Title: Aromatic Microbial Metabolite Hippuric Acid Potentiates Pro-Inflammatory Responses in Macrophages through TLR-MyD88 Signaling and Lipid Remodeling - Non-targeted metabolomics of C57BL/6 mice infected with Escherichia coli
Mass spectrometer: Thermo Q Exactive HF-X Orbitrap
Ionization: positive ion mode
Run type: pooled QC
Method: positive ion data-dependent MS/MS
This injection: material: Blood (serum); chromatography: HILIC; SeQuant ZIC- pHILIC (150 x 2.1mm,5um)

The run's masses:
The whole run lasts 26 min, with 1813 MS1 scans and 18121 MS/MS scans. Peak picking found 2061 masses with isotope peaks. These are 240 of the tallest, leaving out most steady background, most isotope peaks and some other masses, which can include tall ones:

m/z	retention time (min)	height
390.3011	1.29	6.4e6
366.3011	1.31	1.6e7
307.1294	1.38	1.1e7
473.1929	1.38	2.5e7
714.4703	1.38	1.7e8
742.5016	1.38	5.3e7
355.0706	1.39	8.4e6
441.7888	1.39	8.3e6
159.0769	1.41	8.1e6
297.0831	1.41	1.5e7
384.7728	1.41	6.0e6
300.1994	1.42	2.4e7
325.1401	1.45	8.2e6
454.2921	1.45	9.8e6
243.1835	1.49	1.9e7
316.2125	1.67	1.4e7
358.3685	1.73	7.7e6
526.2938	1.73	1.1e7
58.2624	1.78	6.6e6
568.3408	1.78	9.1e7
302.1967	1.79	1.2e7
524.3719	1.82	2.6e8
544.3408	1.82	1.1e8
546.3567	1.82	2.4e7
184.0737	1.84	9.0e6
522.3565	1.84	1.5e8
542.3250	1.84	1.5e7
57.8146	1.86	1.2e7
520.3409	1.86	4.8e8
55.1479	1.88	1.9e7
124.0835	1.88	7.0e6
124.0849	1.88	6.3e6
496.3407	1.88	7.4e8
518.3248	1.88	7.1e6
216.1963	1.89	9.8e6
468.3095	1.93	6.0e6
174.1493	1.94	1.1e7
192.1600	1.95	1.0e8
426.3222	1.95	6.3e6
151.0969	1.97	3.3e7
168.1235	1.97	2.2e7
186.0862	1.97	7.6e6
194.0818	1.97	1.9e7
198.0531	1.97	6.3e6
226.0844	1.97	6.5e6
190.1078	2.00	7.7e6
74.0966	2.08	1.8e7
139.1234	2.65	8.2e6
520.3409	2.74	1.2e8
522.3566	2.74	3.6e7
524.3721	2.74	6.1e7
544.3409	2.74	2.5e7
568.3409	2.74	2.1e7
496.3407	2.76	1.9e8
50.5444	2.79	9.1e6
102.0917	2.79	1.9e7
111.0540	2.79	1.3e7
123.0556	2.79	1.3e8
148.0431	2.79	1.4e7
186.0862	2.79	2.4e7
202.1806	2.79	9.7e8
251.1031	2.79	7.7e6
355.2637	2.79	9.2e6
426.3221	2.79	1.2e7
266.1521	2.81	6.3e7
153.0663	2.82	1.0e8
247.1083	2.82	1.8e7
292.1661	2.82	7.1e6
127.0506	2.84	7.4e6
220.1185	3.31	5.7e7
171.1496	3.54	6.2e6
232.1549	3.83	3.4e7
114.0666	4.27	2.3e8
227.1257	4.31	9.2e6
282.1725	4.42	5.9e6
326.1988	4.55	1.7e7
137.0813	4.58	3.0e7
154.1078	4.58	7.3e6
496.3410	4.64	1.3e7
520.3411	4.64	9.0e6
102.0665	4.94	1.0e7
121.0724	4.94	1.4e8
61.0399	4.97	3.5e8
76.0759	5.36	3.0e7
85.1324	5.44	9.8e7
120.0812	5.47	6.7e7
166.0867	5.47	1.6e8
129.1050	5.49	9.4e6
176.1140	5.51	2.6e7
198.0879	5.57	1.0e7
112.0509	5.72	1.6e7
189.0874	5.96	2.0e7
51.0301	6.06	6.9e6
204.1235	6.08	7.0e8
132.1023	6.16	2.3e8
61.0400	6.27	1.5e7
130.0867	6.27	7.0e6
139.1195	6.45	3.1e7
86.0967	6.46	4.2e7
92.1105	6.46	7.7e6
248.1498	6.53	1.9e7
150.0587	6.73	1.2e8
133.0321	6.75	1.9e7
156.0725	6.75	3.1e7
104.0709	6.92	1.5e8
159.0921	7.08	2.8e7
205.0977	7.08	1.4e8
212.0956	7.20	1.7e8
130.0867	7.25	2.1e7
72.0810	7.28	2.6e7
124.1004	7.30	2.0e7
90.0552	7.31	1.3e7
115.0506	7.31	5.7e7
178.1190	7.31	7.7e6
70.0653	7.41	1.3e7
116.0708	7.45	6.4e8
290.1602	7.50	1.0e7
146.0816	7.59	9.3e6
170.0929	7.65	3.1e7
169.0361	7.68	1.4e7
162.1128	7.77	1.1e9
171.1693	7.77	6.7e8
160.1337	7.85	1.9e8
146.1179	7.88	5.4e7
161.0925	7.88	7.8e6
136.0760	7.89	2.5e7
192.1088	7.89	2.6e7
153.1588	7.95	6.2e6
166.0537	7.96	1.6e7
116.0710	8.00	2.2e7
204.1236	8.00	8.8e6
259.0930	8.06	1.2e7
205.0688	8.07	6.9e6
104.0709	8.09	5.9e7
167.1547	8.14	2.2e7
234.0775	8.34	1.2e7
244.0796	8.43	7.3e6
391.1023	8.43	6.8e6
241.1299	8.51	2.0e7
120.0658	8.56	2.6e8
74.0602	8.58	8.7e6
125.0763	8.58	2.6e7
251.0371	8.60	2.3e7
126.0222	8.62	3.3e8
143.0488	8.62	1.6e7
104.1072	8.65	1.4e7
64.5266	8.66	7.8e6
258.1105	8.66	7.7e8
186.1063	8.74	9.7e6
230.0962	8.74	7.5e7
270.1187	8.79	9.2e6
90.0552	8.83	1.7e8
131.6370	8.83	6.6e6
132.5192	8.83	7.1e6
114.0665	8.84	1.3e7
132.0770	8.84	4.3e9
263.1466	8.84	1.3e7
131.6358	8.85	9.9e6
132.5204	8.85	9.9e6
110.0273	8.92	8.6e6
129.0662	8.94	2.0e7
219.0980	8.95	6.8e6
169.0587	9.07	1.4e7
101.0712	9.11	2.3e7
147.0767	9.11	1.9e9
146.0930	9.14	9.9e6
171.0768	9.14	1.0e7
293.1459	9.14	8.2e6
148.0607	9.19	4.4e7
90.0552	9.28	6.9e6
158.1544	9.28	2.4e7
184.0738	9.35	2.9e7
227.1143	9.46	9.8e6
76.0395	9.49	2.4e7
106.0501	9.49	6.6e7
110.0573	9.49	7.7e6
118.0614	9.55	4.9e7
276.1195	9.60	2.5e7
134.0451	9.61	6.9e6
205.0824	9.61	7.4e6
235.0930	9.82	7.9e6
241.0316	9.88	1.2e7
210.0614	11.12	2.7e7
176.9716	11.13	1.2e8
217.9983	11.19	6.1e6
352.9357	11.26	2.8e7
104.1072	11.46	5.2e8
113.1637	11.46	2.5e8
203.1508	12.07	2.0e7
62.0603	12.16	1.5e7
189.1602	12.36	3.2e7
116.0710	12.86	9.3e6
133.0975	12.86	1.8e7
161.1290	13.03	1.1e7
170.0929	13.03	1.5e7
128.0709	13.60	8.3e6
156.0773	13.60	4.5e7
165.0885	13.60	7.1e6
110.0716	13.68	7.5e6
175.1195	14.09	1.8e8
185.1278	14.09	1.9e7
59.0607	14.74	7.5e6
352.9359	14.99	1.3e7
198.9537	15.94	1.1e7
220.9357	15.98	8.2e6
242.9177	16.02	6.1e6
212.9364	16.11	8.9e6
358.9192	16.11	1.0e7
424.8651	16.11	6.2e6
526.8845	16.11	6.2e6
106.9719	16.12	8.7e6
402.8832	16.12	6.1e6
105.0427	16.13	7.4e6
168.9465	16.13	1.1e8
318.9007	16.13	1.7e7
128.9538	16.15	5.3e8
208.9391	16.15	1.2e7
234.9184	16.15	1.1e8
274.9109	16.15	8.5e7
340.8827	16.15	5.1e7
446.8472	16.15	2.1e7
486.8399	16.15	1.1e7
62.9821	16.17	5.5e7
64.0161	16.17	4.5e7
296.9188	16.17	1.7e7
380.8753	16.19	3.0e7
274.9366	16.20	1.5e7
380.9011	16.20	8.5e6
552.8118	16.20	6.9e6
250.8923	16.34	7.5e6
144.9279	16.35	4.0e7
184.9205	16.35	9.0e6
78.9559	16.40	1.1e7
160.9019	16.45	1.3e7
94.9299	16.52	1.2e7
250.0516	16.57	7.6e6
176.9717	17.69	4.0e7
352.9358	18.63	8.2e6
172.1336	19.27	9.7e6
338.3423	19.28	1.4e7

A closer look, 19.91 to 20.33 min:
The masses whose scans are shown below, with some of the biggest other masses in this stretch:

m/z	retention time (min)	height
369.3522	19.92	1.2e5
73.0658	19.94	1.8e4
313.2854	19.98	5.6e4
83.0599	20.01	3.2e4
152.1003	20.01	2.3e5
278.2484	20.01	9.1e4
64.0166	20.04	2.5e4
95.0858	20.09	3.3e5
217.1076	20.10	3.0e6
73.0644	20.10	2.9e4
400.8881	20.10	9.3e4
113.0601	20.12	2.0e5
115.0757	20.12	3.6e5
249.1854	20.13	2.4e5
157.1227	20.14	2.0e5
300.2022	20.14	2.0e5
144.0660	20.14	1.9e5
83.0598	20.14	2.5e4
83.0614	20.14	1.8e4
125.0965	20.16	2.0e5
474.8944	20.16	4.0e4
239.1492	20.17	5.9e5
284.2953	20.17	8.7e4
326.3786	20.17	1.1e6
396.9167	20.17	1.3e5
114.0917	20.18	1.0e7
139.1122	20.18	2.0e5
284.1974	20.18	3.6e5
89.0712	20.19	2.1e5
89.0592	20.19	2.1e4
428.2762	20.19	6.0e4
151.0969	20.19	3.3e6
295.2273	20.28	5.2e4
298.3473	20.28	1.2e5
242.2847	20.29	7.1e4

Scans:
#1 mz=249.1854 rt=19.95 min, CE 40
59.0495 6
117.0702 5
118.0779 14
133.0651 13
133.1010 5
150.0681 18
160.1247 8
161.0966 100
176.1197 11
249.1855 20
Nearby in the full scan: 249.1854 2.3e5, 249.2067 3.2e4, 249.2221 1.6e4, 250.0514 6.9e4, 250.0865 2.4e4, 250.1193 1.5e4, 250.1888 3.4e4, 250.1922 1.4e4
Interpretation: Composition C16H25O2+; not identified further. Estimated probability 0.98.
Annotated peaks:
  m/z 59.0495 C3H7O+
  m/z 117.0702 C9H9+
  m/z 118.0779 C9H10+•
  m/z 133.0651 C9H9O+
  m/z 133.1010 C10H13+
  m/z 150.0681 C9H10O2+•
  m/z 161.0966 C11H13O+ (C5H12O lost)
  m/z 176.1197 C12H16O+•
  m/z 249.1855 precursor

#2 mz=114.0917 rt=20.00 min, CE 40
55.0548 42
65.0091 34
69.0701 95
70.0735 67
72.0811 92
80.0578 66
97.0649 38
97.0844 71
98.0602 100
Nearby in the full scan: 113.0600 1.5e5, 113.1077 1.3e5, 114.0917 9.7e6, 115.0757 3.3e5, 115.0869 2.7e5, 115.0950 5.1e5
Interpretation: Likely formula C6H11NO ([M+H]+, ion C6H12NO+). Estimated probability 0.98.
Annotated peaks:
  m/z 55.0548 C4H7+ (C2H5NO lost)
  m/z 69.0701 C5H9+ (CH3NO lost)
  m/z 72.0811 C4H10N+ (C2H2O lost)
  m/z 97.0649 C6H9O+ (NH3 lost)
  m/z 98.0602 C5H8NO+ (CH4 lost)
Ranked candidates:
  0.28 Caprolactam, OC1=NCCCCC1 as [M+H]+
  0.07 beta-Homovaline, CC(C)C(N)CC(=O)O as [M+H-H2O]+
  0.65 not listed

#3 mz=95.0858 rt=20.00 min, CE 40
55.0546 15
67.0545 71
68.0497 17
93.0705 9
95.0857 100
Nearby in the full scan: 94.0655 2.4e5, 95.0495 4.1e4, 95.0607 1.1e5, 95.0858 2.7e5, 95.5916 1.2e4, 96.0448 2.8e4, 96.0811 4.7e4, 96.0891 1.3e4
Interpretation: Composition C7H11+; not identified further. Estimated probability 0.99.
Annotated peaks:
  m/z 55.0546 C4H7+ (C3H4 lost)
  m/z 67.0545 C5H7+ (C2H4 lost)
  m/z 95.0857 precursor

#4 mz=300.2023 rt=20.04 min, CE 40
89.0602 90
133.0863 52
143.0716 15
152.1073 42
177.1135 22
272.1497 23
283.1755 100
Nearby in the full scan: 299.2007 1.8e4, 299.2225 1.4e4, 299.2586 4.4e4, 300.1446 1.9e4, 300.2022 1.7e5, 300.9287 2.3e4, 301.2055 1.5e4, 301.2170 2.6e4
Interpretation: Composition C12H30NO7+; not identified further. Estimated probability 0.99. Class: Organooxygen compounds.
Annotated peaks:
  m/z 89.0602 C4H9O2+
  m/z 133.0863 C6H13O3+
  m/z 143.0716 C7H11O3+
  m/z 152.1073 C9H14NO+
  m/z 283.1755 C12H27O7+ (NH3 lost)

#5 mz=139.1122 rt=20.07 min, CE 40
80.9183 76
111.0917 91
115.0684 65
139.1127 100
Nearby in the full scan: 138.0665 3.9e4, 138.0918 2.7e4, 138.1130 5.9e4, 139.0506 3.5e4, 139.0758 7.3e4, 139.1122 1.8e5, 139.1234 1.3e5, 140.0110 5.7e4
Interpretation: Ion formula probably C9H15O+. Another ion of the same compound would help confirm this. The spectrum may be mixed.

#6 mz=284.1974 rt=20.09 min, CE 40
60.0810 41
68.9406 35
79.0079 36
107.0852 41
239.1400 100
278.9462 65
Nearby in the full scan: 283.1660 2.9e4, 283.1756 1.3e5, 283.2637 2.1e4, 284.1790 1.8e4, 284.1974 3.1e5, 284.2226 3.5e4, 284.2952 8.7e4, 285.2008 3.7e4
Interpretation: Ion formula probably C14H26N3O3+. Estimated probability 0.66.
Annotated peaks:
  m/z 60.0810 C3H10N+
  m/z 107.0852 C8H11+
  m/z 239.1400 C12H19N2O3+ (C2H7N lost)

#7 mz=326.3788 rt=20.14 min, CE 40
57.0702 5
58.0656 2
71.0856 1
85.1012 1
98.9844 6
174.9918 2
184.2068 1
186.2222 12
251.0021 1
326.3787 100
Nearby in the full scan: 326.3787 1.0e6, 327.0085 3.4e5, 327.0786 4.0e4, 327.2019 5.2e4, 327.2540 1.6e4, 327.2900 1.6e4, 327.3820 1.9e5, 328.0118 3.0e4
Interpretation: [M]+ of C22H48N: Didecyl-dimethylammonium, CCCCCCCCCC[N+](C)(C)CCCCCCCCCC, or an isomer much like it. Estimated probability 0.95. Class: Organonitrogen compounds.
Annotated peaks:
  m/z 57.0702 C4H9+
  m/z 58.0656 C3H8N+
  m/z 71.0856 C5H11+
  m/z 85.1012 C6H13+
  m/z 184.2068 C12H26N+
  m/z 186.2222 C12H28N+
  m/z 326.3787 precursor

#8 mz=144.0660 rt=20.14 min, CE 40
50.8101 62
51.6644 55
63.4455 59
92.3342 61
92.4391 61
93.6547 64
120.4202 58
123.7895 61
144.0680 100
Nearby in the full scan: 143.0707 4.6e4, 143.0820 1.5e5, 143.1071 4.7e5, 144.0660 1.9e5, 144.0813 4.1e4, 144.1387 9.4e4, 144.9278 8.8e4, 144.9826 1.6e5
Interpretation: Ion formula probably C6H10NO3+. This scan alone may not settle the call. Much of the strong signal is not assigned to this ion.

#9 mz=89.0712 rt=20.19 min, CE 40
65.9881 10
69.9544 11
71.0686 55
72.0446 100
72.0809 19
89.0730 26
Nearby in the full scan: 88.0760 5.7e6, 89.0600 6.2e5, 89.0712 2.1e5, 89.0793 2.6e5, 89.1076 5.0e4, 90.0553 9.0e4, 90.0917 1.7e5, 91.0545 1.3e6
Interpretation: Neutral losses: NH3 to 72.0446. Low-mass fragments fit 72.0446 C3H6NO+. The spectrum may be mixed.

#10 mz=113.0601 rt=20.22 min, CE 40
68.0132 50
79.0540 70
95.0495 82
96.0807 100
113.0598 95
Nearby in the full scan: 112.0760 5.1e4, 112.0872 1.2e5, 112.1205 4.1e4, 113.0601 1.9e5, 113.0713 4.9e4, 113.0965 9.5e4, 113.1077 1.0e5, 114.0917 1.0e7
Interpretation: Likely formula C6H8O2 ([M+H]+, ion C6H9O2+). The spectrum may be mixed.

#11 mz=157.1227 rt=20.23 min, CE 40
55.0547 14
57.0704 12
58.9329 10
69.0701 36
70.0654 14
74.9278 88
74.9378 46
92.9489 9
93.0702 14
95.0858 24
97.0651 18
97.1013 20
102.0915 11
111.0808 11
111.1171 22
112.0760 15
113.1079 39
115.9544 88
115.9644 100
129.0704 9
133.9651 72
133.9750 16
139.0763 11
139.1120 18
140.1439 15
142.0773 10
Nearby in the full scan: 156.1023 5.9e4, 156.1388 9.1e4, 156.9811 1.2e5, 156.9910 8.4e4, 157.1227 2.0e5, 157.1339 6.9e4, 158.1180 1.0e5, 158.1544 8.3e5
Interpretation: Low-mass fragments fit 139.1120 C9H15O+, 113.1079 C6H13N2+, 112.0760 C6H10NO+, 111.1171 C8H15+, 111.0808 C7H11O+, 102.0915 C5H12NO+, 97.1013 C7H13+, 97.0651 C6H9O+, 95.0858 C7H11+, 69.0701 C5H9+, 57.0704 C4H9+, 55.0547 C4H7+. The spectrum may be mixed.

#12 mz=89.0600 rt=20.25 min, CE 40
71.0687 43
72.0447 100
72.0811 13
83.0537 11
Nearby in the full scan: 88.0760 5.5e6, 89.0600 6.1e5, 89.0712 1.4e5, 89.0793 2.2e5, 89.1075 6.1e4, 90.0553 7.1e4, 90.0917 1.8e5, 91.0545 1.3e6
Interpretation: Composition C4H9O2+; not identified further. May be an in-source fragment.

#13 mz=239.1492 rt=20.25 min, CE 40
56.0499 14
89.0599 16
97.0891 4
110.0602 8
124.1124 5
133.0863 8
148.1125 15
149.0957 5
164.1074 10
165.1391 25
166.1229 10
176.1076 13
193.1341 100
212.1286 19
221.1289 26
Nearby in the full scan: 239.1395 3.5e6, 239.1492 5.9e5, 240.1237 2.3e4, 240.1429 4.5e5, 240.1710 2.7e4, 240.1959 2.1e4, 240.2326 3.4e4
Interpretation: Low-mass fragments fit 166.1229 C10H16NO+, 165.1391 C10H17N2+, 164.1074 C10H14NO+, 133.0863 C6H13O3+, 110.0602 C6H8NO+, 89.0599 C4H9O2+, 56.0499 C3H6N+. The spectrum may be mixed.

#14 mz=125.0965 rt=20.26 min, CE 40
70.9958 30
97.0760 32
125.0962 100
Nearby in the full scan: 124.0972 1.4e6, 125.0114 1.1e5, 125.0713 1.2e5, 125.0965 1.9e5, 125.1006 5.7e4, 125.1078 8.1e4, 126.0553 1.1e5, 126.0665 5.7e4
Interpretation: Ion formula probably C8H13O+. Another ion of the same compound would help confirm this. The spectrum may be mixed.

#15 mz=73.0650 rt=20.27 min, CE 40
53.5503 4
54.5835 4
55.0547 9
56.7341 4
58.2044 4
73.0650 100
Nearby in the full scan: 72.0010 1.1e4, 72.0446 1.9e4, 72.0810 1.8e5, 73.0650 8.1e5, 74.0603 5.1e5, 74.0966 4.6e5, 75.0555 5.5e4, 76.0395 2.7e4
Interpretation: Composition C4H9O+; not identified further. Another ion of the same compound would help confirm this.

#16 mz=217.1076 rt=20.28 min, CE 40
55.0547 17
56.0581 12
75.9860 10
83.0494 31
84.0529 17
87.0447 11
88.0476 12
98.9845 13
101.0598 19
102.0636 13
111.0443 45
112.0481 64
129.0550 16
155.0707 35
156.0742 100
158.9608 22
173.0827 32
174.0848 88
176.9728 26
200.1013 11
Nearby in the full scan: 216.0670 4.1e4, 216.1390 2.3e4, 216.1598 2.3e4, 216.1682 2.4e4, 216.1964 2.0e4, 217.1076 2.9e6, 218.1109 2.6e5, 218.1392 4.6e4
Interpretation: Composition C10H17O5+; not identified further. Another ion of the same compound would help confirm this. Much of the strong signal is not assigned to this ion.

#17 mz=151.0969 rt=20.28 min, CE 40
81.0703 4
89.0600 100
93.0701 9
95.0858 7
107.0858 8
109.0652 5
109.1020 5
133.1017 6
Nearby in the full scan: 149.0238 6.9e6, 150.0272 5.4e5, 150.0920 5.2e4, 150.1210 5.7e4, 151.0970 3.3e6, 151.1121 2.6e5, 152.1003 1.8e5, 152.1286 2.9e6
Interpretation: [M+H]+ of C6H14O4; a weak lead is Triethylene glycol, OCCOCCOCCO or something close to it. Estimated probability 0.52. Class: Organooxygen compounds.
Annotated peaks:
  m/z 89.0600 C4H9O2+ (C2H6O2 lost)
Ranked candidates for C6H14O4 [M+H]+:
  0.46 Triethylene glycol, OCCOCCOCCO
  0.54 not listed

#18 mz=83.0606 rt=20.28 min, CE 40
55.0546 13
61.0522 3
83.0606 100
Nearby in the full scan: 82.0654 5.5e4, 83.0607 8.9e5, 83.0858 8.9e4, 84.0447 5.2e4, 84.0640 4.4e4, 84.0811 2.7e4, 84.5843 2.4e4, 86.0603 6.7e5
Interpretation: Composition C4H7N2+; not identified further. This scan alone may not settle the call.

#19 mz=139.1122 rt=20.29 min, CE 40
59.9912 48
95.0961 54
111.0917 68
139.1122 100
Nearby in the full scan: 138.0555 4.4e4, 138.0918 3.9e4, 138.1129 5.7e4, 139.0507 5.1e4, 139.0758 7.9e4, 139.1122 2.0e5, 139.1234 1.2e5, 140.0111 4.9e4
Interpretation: Ion formula probably C9H15O+. Another ion of the same compound would help confirm this. The spectrum may be mixed.

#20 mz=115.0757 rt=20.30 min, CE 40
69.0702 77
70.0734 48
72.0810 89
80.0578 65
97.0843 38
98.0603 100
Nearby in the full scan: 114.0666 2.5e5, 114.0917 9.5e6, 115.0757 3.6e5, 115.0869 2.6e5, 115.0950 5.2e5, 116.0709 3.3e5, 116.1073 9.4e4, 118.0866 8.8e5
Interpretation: Likely formula C6H10O2 ([M+H]+, ion C6H11O2+). The spectrum may be mixed.

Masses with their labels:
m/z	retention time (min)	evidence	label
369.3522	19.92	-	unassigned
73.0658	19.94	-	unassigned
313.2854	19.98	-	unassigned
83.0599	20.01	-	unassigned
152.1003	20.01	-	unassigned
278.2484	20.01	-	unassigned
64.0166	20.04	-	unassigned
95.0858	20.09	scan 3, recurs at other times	C7H11+ (perhaps background, or a peak's tail)
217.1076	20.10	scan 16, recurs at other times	probably C10H17O5+ (the spectrum may be mixed) (perhaps background, or a peak's tail)
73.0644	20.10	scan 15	probably C4H9O+
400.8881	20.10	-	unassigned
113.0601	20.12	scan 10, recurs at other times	probably C6H8O2 [M+H]+ (the spectrum may be mixed) (perhaps background, or a peak's tail)
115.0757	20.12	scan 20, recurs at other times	probably C6H10O2 [M+H]+ (the spectrum may be mixed) (perhaps background, or a peak's tail)
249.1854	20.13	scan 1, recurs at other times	C16H25O2+ (perhaps background, or a peak's tail)
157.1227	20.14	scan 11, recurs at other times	unassigned (perhaps background, or a peak's tail)
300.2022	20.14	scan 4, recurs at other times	C12H30NO7+ (perhaps background, or a peak's tail)
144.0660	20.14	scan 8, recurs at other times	tentatively C6H10NO3+ (the spectrum may be mixed) (perhaps background, or a peak's tail)
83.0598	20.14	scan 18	probably C4H7N2+
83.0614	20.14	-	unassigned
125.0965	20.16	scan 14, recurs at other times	tentatively C8H13O+ (the spectrum may be mixed) (perhaps background, or a peak's tail)
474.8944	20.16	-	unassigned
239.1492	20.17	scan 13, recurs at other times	unassigned (perhaps background, or a peak's tail)
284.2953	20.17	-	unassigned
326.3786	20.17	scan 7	Didecyl-dimethylammonium or an isomer, C22H48N [M]+, usually a lab contaminant
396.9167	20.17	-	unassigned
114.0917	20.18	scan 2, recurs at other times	probably C6H11NO [M+H]+ (perhaps background, or a peak's tail)
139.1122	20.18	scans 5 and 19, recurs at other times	tentatively C9H15O+ (the spectrum may be mixed) (perhaps background, or a peak's tail)
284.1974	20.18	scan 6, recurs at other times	tentatively C14H26N3O3+ (perhaps background, or a peak's tail)
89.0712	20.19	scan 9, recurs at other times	unassigned (perhaps background, or a peak's tail)
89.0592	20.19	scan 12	probably C4H9O2+
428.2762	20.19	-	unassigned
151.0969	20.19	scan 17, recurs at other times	tentatively Triethylene glycol or an isomer, C6H14O4 [M+H]+, usually a lab contaminant (perhaps background, or a peak's tail)
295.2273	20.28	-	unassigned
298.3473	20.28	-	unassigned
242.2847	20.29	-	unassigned